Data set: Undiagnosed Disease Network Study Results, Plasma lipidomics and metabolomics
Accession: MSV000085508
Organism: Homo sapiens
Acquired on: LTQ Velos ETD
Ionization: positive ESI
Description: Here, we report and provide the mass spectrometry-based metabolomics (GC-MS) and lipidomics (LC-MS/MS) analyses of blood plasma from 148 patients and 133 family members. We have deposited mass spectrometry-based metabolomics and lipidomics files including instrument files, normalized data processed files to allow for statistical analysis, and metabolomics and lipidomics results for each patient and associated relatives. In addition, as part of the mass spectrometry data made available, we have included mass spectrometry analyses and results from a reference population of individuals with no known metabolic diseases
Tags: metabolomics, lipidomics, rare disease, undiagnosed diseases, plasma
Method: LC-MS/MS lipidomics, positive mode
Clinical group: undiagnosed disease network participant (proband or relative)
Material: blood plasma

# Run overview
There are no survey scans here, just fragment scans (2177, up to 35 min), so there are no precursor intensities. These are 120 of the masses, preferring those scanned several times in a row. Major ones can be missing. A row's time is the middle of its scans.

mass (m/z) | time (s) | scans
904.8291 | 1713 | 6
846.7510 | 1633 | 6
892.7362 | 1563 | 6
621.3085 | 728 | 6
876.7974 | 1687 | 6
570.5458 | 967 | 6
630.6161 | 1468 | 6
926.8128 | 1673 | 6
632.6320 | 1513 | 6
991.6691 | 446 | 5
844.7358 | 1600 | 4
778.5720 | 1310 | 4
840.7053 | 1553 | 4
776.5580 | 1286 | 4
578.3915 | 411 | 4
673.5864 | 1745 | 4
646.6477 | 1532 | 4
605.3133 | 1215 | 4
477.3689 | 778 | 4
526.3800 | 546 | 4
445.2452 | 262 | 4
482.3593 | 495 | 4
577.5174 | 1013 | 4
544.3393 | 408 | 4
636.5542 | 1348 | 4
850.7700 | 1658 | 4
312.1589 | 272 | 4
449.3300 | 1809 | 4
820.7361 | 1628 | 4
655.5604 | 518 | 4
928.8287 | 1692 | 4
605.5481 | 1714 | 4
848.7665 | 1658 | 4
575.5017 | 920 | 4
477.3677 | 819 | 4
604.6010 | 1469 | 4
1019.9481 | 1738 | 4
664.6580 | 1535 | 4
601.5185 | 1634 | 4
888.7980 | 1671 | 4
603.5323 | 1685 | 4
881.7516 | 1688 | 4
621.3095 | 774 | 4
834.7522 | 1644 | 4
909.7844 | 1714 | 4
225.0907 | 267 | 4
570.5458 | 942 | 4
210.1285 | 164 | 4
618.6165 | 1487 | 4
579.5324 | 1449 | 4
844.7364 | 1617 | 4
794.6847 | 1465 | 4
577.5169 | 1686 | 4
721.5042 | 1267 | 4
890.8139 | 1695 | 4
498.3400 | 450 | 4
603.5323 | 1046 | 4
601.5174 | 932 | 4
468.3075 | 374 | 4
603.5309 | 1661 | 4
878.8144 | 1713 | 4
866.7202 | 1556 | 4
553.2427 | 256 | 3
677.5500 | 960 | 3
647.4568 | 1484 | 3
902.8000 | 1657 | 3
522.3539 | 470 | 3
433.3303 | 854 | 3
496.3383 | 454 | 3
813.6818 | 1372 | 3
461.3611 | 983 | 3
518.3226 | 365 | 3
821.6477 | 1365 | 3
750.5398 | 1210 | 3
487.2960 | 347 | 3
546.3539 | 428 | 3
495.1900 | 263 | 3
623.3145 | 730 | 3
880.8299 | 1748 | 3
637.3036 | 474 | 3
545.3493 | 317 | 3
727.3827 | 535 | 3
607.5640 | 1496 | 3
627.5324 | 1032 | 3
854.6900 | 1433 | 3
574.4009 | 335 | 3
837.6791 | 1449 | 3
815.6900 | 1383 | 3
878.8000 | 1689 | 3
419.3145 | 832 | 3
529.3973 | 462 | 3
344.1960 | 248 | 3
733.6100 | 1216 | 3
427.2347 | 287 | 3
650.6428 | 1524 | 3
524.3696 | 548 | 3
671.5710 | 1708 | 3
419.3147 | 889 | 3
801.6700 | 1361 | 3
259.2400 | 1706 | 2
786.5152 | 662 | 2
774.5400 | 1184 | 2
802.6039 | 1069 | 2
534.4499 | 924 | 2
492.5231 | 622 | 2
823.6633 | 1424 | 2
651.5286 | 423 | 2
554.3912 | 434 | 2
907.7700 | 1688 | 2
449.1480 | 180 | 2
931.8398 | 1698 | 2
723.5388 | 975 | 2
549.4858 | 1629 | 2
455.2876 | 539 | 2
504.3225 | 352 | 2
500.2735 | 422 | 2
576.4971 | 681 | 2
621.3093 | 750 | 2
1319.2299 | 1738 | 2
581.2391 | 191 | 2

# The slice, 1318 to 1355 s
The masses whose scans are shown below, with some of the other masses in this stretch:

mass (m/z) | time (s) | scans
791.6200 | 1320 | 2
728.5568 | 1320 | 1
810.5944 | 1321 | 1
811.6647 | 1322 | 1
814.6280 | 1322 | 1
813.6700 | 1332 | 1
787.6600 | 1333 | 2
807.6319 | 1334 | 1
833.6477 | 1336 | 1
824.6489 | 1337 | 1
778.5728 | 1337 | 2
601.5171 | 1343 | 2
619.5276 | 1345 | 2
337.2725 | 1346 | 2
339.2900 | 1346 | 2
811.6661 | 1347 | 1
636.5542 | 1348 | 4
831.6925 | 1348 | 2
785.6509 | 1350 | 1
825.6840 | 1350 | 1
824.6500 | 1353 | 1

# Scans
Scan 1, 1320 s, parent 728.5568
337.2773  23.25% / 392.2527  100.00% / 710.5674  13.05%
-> Ion formula probably C41H79NO7P+. This scan alone may not settle the call.

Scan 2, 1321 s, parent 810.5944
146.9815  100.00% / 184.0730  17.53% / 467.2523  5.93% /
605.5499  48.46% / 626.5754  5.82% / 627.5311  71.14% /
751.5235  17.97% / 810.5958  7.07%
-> The ion is C44H86NNaO8P+. This scan alone may not settle the call.

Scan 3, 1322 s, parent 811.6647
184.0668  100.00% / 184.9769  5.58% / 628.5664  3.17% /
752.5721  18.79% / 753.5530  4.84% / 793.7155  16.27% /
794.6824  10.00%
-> Ion formula probably C47H92N2O6P+. This scan alone may not settle the call. Some main peaks are unassigned, so the spectrum may be mixed.

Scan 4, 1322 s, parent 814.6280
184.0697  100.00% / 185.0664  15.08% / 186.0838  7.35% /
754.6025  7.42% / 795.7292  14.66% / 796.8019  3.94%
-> The ion is C46H89NO8P+. This scan alone may not settle the call.

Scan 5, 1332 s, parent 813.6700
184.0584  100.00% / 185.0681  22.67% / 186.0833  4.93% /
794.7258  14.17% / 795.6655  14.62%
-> Ion formula probably C47H92N2O6P+. What was isolated is the M+2 isotope of that ion.

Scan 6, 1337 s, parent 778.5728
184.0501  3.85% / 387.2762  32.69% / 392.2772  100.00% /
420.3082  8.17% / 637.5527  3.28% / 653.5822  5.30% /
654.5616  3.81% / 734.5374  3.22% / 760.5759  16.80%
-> Ion formula probably C45H81NO7P+.

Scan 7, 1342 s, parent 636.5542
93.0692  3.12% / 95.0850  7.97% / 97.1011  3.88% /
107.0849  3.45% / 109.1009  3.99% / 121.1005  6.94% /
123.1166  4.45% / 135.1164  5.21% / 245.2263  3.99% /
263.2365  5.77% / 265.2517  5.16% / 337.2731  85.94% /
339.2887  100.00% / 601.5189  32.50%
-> Level 3: DG 18:1_18:2 | C39H70O5 | [M+NH4]+.

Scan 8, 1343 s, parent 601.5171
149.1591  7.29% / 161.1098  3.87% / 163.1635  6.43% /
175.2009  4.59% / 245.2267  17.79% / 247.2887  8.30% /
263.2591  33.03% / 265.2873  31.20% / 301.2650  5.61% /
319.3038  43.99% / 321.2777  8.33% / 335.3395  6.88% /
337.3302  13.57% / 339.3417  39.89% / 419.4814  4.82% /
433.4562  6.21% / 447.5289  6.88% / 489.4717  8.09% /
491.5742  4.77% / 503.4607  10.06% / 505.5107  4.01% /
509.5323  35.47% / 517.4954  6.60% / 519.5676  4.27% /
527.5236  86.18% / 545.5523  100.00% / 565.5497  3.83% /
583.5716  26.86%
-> Elutes with scan 7, and together they fit one molecule, C39H70O5, as [M+NH4]+ there and [M+H-H2O]+ here. That would make the ion C39H69O4+.

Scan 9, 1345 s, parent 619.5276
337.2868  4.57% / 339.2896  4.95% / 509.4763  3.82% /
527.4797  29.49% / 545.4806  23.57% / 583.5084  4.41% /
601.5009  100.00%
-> Comes out with scan 7, and the two masses fit one molecule, C39H70O5, as [M+NH4]+ there and [M+H]+ here. The ion is then C39H71O5+.

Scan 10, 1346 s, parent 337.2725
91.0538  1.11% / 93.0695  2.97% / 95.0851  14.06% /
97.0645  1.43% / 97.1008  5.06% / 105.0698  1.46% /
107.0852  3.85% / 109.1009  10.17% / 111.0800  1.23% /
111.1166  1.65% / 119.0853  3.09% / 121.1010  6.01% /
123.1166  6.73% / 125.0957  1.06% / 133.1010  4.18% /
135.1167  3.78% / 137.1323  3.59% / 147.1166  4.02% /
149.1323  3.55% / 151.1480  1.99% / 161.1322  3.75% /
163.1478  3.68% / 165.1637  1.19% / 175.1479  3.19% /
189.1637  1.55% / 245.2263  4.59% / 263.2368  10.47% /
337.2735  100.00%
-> The ion is C21H37O3+.

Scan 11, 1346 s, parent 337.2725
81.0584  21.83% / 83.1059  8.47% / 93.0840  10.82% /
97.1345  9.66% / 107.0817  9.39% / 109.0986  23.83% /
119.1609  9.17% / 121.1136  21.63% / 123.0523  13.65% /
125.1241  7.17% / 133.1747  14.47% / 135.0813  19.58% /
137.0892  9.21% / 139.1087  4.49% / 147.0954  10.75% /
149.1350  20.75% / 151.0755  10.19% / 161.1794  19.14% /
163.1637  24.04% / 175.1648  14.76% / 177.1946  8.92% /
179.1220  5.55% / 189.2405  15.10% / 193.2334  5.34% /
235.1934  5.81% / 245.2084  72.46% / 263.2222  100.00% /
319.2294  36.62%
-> Ion formula probably C21H37O3+. Some main peaks are unassigned, so the spectrum may be mixed.

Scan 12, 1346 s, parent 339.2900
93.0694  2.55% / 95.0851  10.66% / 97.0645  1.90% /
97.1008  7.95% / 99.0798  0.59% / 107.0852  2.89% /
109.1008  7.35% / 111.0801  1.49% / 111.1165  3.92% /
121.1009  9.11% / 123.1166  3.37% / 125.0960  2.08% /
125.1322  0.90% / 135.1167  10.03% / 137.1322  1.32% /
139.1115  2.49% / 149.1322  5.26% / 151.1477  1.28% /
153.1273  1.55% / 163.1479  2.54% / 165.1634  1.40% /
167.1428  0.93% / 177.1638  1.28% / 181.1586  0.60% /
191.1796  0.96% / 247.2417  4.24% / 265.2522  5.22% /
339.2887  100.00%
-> The ion is C21H39O3+.

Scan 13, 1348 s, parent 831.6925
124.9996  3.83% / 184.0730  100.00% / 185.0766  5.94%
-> C47H96N2O7P+; most likely C47H95N2O7P as [M+H]+. No structure assigned.

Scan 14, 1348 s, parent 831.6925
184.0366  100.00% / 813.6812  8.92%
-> Likely the lipid SM 42:1;O3 (C47H95N2O7P, [M+H]+). This scan alone may not settle the call.

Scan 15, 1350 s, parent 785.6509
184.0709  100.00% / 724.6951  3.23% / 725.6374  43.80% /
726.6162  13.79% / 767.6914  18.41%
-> The ion is C45H90N2O6P+. Some main peaks are unassigned, so the spectrum may be mixed.

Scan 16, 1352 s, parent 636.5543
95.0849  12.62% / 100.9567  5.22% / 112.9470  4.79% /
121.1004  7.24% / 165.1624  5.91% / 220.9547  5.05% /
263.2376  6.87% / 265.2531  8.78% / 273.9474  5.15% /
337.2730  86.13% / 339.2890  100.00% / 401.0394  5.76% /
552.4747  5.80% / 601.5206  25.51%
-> The fragments point to diacylglycerol: DG 18:1_18:2, C39H70O5, [M+NH4]+. Double-bond positions are not determined.

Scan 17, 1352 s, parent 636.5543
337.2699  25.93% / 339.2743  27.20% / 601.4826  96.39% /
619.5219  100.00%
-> Ion formula probably C39H74NO5+.

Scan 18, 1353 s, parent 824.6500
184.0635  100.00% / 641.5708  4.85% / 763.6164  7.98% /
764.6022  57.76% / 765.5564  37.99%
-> Ion formula probably C48H91NO7P+. This scan alone may not settle the call.

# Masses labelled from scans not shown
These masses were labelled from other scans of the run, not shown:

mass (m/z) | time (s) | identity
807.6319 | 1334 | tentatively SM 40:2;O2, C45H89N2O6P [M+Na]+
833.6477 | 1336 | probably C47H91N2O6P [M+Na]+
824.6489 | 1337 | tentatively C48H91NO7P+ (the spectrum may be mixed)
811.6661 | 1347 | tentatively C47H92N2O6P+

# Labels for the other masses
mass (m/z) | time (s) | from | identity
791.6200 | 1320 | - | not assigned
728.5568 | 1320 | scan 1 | tentatively C41H79NO7P+
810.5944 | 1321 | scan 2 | probably C44H86NNaO8P+
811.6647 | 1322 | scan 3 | tentatively C47H92N2O6P+ (the spectrum may be mixed)
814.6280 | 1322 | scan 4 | probably C46H89NO8P+
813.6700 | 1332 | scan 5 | perhaps an isotope peak of C47H92N2O6P+
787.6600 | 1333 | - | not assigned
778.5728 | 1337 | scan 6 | tentatively C45H81NO7P+
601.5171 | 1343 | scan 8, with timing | probably [M+H-H2O]+ of the molecule that gives 636.5542 (DG 18:1_18:2)
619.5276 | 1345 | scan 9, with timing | probably [M+H]+ of the molecule that gives 636.5542 (DG 18:1_18:2)
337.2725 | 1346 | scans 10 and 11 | C21H37O3+
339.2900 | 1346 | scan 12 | C21H39O3+
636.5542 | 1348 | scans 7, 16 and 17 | DG 18:1_18:2, C39H70O5 [M+NH4]+
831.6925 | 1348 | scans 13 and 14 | likely SM 42:1;O3, C47H95N2O7P [M+H]+
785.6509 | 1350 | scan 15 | probably C45H90N2O6P+ (the spectrum may be mixed)
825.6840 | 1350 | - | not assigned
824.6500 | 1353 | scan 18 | tentatively C48H91NO7P+

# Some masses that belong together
- At 1348 s, 3 masses probably come from one molecule, DG 18:1_18:2 (C39H70O5): 636.5542 [M+NH4]+, 619.5276 [M+H]+ and 601.5171 [M+H-H2O]+.